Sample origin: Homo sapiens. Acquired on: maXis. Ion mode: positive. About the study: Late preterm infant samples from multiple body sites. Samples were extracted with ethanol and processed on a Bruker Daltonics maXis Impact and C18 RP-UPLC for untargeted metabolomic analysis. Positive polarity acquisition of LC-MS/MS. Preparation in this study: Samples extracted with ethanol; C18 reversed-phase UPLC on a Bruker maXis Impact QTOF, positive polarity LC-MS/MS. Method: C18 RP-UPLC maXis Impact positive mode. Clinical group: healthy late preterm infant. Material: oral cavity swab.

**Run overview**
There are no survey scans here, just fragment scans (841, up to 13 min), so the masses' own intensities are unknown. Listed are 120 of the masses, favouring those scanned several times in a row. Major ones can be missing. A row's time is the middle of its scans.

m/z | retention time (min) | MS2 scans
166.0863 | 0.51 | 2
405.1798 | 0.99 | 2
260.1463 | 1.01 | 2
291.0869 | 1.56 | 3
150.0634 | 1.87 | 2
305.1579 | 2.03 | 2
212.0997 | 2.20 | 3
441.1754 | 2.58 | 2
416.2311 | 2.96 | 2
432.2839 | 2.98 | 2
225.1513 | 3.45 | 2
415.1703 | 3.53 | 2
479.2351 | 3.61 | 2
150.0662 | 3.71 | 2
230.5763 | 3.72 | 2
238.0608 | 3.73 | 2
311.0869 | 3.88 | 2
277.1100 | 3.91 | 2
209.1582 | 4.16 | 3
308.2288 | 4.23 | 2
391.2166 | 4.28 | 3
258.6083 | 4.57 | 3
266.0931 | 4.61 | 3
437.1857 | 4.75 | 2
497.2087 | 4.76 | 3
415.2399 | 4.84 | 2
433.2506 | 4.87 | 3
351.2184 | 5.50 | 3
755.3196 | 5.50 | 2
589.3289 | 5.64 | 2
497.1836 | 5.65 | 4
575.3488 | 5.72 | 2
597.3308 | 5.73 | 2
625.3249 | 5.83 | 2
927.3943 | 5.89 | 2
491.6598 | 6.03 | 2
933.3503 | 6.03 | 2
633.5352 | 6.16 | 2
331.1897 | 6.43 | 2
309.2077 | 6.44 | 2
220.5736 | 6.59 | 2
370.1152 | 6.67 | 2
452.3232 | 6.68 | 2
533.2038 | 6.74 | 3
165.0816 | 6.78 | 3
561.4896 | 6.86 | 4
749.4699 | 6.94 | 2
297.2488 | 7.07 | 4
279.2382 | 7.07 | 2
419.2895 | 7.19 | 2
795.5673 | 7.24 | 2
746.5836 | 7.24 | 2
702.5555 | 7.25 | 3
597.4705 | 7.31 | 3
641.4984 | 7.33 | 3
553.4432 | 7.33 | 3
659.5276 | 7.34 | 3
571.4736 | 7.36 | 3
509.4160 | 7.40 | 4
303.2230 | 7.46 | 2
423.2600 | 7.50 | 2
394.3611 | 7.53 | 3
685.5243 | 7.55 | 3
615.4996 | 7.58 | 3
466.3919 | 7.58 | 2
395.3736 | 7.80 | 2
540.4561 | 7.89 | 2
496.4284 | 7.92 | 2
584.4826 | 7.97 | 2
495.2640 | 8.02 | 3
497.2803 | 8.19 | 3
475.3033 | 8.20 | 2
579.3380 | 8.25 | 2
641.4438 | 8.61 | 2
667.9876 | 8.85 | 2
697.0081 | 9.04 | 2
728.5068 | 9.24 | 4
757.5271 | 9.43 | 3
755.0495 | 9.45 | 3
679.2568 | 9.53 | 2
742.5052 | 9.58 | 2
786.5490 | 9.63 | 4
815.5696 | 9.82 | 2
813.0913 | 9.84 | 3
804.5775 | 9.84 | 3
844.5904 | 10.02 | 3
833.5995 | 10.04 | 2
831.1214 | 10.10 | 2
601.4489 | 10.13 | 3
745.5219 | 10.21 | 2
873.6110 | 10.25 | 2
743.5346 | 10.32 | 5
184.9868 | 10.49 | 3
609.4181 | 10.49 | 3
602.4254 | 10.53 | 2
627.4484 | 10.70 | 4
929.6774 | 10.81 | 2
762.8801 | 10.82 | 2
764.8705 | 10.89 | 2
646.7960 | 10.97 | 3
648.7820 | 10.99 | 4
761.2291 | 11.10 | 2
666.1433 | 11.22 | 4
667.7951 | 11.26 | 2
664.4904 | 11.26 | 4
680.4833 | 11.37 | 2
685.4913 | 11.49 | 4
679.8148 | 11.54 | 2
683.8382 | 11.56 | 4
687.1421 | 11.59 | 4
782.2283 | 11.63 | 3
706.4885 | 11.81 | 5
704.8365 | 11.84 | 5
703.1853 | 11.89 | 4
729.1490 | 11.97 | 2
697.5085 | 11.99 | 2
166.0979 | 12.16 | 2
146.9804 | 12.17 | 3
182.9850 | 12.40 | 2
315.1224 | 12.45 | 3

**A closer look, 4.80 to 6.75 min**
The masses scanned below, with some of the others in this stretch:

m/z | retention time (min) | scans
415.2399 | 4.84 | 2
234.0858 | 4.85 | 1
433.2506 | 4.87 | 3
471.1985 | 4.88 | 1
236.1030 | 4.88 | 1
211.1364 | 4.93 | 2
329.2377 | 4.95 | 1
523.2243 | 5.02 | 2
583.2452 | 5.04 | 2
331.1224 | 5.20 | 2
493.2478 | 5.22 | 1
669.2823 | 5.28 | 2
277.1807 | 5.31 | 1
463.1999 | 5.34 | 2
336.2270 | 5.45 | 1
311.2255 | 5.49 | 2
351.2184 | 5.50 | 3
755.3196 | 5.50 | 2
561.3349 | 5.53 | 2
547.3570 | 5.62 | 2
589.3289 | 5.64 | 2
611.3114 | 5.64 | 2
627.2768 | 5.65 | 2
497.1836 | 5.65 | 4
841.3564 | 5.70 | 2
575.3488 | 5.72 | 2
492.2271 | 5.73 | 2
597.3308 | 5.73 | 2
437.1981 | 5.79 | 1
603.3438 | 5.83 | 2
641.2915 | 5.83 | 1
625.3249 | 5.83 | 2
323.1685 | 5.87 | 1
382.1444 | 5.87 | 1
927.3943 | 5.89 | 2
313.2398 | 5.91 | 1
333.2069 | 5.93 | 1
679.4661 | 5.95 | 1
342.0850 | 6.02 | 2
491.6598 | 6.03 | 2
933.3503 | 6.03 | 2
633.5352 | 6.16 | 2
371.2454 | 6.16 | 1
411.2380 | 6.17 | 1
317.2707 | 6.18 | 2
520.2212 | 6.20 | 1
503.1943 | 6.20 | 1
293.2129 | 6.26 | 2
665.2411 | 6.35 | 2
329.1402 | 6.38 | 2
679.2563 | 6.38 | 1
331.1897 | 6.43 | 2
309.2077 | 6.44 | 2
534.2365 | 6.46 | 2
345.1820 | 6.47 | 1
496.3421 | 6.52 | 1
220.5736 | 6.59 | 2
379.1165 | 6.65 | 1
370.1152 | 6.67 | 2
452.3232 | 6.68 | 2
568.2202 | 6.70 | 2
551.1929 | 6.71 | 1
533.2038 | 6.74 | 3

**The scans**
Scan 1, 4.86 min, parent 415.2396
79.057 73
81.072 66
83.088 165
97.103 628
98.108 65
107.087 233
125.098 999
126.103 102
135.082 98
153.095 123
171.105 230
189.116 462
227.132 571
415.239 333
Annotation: Ion formula probably C21H35O8+.
Fragment ions: 97.103 = C7H13+; 107.087 = C8H11+; 125.098 = C8H13O+; 135.082 = C9H11O+; 415.239 = precursor

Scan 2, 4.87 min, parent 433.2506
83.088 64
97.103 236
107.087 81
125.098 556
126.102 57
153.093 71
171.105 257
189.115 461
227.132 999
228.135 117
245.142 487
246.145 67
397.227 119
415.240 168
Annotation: Ion formula probably C21H37O9+. A better scan would help confirm this. Some main peaks are unassigned, so the spectrum may be mixed.

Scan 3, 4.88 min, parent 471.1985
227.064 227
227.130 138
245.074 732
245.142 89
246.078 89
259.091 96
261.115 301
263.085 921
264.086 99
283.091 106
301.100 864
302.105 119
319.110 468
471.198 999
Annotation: Ion formula probably C24H32NaO8+. A better scan would help confirm this. Some main peaks are unassigned, so the spectrum may be mixed.

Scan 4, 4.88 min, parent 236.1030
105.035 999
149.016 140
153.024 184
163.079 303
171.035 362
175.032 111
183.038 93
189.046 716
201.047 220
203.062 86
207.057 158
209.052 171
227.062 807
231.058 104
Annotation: No confident formula. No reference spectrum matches.

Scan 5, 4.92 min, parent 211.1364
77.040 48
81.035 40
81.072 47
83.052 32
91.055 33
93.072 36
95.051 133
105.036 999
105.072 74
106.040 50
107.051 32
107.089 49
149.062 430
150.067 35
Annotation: Composition C12H19O3+; not identified further. A better scan would help confirm this. Some main peaks are unassigned, so the spectrum may be mixed.

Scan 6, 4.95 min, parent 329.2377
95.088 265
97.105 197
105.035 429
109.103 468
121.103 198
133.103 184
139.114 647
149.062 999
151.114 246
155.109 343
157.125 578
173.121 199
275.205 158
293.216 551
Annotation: Composition C18H33O5+; not identified further. This ion alone may not settle the call.
Fragment ions: 105.035 = C7H5O+; 109.103 = C8H13+; 121.103 = C9H13+; 133.103 = C10H13+; 139.114 = C9H15O+; 151.114 = C10H15O+; 155.109 = C9H15O2+

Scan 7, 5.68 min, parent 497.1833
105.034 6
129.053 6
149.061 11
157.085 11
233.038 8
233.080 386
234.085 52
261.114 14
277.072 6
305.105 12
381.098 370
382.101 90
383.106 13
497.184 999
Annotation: C25H30NaO9+; most likely C25H30O9 as [M+Na]+. No structure assigned. Likely class: Benzene and substituted derivatives.
Fragment ions: 381.098 = C19H18NaO7+; 497.184 = precursor

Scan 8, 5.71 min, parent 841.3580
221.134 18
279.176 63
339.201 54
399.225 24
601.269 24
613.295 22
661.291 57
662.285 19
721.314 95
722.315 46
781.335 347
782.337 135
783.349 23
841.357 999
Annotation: Neutral losses: C2H4O2 to 781.335, C6H12O6 to 661.291. No confident formula. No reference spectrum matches.

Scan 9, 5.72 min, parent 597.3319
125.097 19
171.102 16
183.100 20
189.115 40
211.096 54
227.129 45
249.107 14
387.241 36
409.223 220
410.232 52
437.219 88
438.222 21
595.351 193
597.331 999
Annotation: Ion formula probably C29H50NaO11+.
Fragment ions: 125.097 = C8H13O+; 189.115 = C9H17O4+; 227.129 = C12H19O4+; 437.219 = C21H34NaO8+; 597.331 = precursor

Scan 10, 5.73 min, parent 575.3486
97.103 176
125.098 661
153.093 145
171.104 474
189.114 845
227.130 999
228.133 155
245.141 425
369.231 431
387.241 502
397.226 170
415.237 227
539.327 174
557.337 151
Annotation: Ion formula probably C29H51O11+.
Fragment ions: 97.103 = C7H13+; 125.098 = C8H13O+; 153.093 = C9H13O2+; 171.104 = C9H15O3+; 189.114 = C9H17O4+; 227.130 = C12H19O4+; 245.141 = C12H21O5+; 369.231 = C20H33O6+; 387.241 = C20H35O7+; 397.226 = C21H33O7+; 415.237 = C21H35O8+; 539.327 = C29H47O9+ (loss of 2 H2O); 557.337 = C29H49O10+ (loss of H2O)

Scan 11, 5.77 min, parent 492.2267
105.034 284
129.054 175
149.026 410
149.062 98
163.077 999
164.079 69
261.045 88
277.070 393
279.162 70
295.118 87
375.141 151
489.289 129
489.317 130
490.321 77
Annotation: Elutes with scan 7, and together they fit one molecule, C25H30O9, as [M+Na]+ there and [M+NH4]+ here. The ion is then C25H34NO9+.
Fragment ions: 105.034 = C7H5O+; 129.054 = C6H9O3+; 149.062 = C9H9O2+; 163.077 = C10H11O2+; 277.070 = C14H13O6+; 279.162 = C16H23O4+; 295.118 = C15H19O6+; 375.141 = C20H23O7+

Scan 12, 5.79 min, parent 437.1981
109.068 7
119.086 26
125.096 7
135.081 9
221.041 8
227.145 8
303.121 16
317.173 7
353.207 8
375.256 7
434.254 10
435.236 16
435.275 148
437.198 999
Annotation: Ion formula probably C24H30NaO6+. A better scan would help confirm this.

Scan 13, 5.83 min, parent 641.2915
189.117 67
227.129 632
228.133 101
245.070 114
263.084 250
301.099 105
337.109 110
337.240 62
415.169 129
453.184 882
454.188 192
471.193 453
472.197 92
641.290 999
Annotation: Ranked ion formulas (unconfirmed): C37H41N2O8+ 0.09. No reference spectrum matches.

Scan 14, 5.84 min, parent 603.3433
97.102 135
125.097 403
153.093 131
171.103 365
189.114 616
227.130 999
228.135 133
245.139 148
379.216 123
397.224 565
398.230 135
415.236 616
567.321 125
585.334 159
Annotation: Ion formula probably C30H51O12+.
Fragment ions: 97.102 = C7H13+; 125.097 = C8H13O+; 153.093 = C9H13O2+; 171.103 = C9H15O3+; 189.114 = C9H17O4+; 227.130 = C12H19O4+; 245.139 = C12H21O5+; 379.216 = C21H31O6+; 397.224 = C21H33O7+; 415.236 = C21H35O8+; 567.321 = C30H47O10+ (loss of 2 H2O); 585.334 = C30H49O11+ (loss of H2O)

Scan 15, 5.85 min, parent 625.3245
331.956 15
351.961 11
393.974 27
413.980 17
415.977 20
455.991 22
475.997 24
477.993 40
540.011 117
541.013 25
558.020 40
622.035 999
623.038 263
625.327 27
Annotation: Ion formula probably C30H50NaO12+. A better scan would help confirm this. Some main peaks are unassigned, so the spectrum may be mixed.

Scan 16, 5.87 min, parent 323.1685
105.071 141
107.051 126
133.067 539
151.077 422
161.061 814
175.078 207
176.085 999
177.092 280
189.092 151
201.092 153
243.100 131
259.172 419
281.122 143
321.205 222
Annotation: Ion formula probably C21H23O3+. A better scan would help confirm this.
Fragment ions: 105.071 = C8H9+; 107.051 = C7H7O+; 133.067 = C9H9O+; 151.077 = C9H11O2+; 161.061 = C10H9O2+; 175.078 = C11H11O2+; 177.092 = C11H13O2+; 189.092 = C12H13O2+; 201.092 = C13H13O2+; 243.100 = C15H15O3+ (loss of C6H8)

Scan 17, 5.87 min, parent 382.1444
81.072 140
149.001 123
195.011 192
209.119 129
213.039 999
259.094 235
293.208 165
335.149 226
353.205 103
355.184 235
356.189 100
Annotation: Ranked ion formulas (unconfirmed): C17H24N3O5S+ 0.10. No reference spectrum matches.

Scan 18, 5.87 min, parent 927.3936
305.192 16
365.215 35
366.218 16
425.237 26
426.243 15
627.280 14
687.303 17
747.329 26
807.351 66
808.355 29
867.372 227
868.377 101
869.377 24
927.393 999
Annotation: Neutral losses: C2H4O2 to 867.372, C6H12O6 to 747.329. No confident formula. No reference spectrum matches.

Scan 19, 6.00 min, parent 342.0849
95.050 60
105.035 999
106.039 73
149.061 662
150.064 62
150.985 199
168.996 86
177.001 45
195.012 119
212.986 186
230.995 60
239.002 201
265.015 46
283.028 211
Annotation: Reads as calcium adduct ion (CaC17H19N2OCl+).

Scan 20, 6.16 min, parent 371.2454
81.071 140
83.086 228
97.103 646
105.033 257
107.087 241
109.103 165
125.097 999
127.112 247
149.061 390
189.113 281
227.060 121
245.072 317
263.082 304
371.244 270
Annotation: Ion formula probably C20H35O6+. This ion alone may not settle the call.
Fragment ions: 81.071 = C6H9+; 83.086 = C6H11+; 97.103 = C7H13+; 105.033 = C7H5O+; 107.087 = C8H11+; 109.103 = C8H13+; 125.097 = C8H13O+; 127.112 = C8H15O+; 149.061 = C9H9O2+; 189.113 = C9H17O4+; 371.244 = precursor

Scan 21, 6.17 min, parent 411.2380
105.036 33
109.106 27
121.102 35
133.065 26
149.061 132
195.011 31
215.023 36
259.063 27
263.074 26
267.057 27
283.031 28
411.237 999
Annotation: Ion formula probably C20H36NaO7+.
Fragment ions: 105.036 = C7H5O+; 121.102 = C9H13+; 133.065 = C9H9O+; 149.061 = C9H9O2+; 411.237 = precursor

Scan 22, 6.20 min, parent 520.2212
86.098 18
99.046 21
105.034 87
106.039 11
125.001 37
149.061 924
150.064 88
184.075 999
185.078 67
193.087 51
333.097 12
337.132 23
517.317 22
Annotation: Ranked ion formulas (unconfirmed): C24H35NNaO10+ 0.10. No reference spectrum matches.

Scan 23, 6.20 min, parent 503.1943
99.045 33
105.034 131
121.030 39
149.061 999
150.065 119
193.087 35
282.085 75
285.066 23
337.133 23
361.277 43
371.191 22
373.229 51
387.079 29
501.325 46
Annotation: C26H31O10+; most likely C26H30O10 as [M+H]+. No structure assigned. A better scan would help confirm this.
Fragment ions: 105.034 = C7H5O+; 149.061 = C9H9O2+
Possible structures for C26H30O10 [M+H]+ (probability): 20% O=C(CCC(=O)OCCOCCOC(=O)c1ccccc1)OCCOCCOC(=O)c1ccccc1 (in silico); 80% other

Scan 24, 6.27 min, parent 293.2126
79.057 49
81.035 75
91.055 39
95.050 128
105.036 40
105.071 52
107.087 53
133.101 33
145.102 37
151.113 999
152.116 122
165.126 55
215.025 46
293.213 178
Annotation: Composition C18H29O3+; not identified further.
Fragment ions: 81.035 = C5H5O+; 95.050 = C6H7O+; 105.036 = C7H5O+; 105.071 = C8H9+; 107.087 = C8H11+; 151.113 = C10H15O+; 165.126 = C11H17O+; 293.213 = precursor

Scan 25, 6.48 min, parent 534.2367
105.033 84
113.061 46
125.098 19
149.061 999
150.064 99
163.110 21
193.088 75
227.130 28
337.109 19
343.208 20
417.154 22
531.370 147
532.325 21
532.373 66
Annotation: C27H36NO10+; most likely C27H32O10 as [M+NH4]+. No structure assigned.
Fragment ions: 105.033 = C7H5O+; 113.061 = C6H9O2+; 149.061 = C9H9O2+; 193.088 = C11H13O3+
Possible structures for C27H32O10 [M+NH4]+ (probability): 17% O=C(CCCC(=O)OCCOCCOC(=O)c1ccccc1)OCCOCCOC(=O)c1ccccc1 (in silico); 3% CC(CC(=O)OCCOCCOC(=O)c1ccccc1)C(=O)OCCOCCOC(=O)c1ccccc1 (in silico); 80% other

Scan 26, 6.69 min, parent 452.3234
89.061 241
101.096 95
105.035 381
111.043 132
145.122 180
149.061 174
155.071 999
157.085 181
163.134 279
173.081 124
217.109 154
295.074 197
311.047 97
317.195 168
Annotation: Tentatively Bis[2-(2-butoxyethoxy)ethyl] hexandioate, CCCCOCCOCCOC(=O)CCCCC(=O)OCCOCCOCCCC (C22H42O8, [M+NH4]+).
Fragment ions: 89.061 = C4H9O2+; 101.096 = C6H13O+; 105.035 = C7H5O+; 111.043 = C6H7O2+; 145.122 = C8H17O2+; 149.061 = C9H9O2+; 155.071 = C8H11O3+; 157.085 = C8H13O3+; 163.134 = C8H19O3+; 173.081 = C8H13O4+; 217.109 = C10H17O5+
Possible structures for C22H42O8 [M+NH4]+ (probability): 65% Bis[2-(2-butoxyethoxy)ethyl] hexandioate, CCCCOCCOCCOC(=O)CCCCC(=O)OCCOCCOCCCC; 5% bis[2-[2-(2-methylpropoxy)ethoxy]ethyl] hexanedioate, CC(C)COCCOCCOC(=O)CCCCC(=O)OCCOCCOCC(C)C; 30% other

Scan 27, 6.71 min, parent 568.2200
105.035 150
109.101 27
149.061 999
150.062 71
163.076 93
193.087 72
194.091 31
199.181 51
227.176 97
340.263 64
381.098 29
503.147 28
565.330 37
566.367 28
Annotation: C30H34NO10+; most likely C30H30O10 as [M+NH4]+. No structure assigned.
Fragment ions: 105.035 = C7H5O+; 149.061 = C9H9O2+; 163.076 = C10H11O2+; 193.087 = C11H13O3+
Possible structures for C30H30O10 [M+NH4]+ (probability): 19% O=C(OCCOCCOC(=O)c1ccccc1C(=O)OCCOCCOC(=O)c1ccccc1)c1ccccc1 (in silico); 81% other

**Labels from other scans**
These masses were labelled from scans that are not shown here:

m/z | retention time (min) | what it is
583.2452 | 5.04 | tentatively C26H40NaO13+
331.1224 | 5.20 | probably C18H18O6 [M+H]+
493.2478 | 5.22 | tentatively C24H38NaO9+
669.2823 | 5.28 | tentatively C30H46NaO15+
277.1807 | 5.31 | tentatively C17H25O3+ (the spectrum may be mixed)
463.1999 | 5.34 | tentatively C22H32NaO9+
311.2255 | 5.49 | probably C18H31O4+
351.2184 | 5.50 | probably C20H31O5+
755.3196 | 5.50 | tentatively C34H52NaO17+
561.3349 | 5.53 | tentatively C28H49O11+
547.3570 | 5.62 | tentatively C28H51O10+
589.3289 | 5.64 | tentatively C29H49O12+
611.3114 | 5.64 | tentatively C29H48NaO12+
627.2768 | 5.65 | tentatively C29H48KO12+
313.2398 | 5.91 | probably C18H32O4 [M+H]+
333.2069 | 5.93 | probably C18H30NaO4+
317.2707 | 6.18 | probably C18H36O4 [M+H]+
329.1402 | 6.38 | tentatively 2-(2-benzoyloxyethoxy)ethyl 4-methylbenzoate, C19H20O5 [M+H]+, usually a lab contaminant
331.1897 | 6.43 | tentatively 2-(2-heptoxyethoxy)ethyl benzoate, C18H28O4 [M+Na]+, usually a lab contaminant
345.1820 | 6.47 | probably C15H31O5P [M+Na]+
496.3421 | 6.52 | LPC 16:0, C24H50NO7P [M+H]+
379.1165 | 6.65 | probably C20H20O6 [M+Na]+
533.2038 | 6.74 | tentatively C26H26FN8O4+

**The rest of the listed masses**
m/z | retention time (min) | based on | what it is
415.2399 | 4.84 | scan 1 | tentatively C21H35O8+
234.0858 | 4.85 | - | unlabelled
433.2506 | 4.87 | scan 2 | tentatively C21H37O9+ (the spectrum may be mixed)
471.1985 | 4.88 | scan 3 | tentatively C24H32NaO8+ (the spectrum may be mixed)
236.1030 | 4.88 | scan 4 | unlabelled
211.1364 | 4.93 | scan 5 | probably C12H19O3+ (the spectrum may be mixed)
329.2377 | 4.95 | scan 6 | probably C18H33O5+
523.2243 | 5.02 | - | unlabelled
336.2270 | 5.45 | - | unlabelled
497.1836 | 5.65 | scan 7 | probably C25H30O9 [M+Na]+
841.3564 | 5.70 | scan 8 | unlabelled
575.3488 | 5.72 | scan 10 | tentatively C29H51O11+
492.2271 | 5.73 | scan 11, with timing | probably [M+NH4]+ of the molecule that gives 497.1836 (C25H30O9)
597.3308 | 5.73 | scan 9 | tentatively C29H50NaO11+
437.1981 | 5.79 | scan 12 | tentatively C24H30NaO6+
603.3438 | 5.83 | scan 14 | tentatively C30H51O12+
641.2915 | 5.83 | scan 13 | unlabelled
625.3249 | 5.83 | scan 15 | tentatively C30H50NaO12+ (the spectrum may be mixed)
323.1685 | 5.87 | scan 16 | tentatively C21H23O3+
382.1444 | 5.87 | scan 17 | unlabelled
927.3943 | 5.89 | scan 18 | unlabelled
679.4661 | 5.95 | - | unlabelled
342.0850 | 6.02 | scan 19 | probably a calcium adduct ion
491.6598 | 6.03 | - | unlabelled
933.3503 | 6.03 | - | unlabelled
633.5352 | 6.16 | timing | probably [2M+H]+ of the molecule that gives 317.2707 (C18H36O4)
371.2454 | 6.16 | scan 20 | tentatively C20H35O6+
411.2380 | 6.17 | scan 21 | tentatively C20H36NaO7+
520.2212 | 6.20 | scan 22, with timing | probably [M+NH4]+ of the molecule that gives 503.1943 (C26H30O10)
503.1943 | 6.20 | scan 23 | probably C26H30O10 [M+H]+
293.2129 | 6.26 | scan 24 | C18H29O3+
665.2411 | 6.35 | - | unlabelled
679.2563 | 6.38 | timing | probably [2M+Na]+ of the molecule that gives 329.1402 (tentatively 2-(2-benzoyloxyethoxy)ethyl 4-methylbenzoate), usually a lab contaminant
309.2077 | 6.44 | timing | probably [M+H]+ of the molecule that gives 331.1897 (tentatively 2-(2-heptoxyethoxy)ethyl benzoate), usually a lab contaminant
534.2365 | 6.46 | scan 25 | probably C27H32O10 [M+NH4]+
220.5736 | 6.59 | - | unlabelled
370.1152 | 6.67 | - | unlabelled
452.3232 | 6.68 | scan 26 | tentatively Bis[2-(2-butoxyethoxy)ethyl] hexandioate, C22H42O8 [M+NH4]+, usually a lab contaminant
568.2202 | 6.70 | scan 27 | probably C30H30O10 [M+NH4]+
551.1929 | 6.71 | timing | probably [M+H]+ of the molecule that gives 568.2202 (C30H30O10)

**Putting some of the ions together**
- At 5.65 min, 2 masses probably come from one molecule, C25H30O9: 497.1836 [M+Na]+ and 492.2271 [M+NH4]+.
- At 6.18 min, 2 masses probably come from one molecule, C18H36O4: 317.2707 [M+H]+ and 633.5352 [2M+H]+.
- At 6.20 min, 2 masses probably come from one molecule, C26H30O10: 503.1943 [M+H]+ and 520.2212 [M+NH4]+.
- At 6.38 min, 2 masses probably come from one molecule, tentatively 2-(2-benzoyloxyethoxy)ethyl 4-methylbenzoate (C19H20O5), usually a lab contaminant: 329.1402 [M+H]+ and 679.2563 [2M+Na]+.
- At 6.43 min, 2 masses probably come from one molecule, tentatively 2-(2-heptoxyethoxy)ethyl benzoate (C18H28O4), usually a lab contaminant: 331.1897 [M+Na]+ and 309.2077 [M+H]+.
- At 6.70 min, 2 masses probably come from one molecule, C30H30O10: 568.2202 [M+NH4]+ and 551.1929 [M+H]+.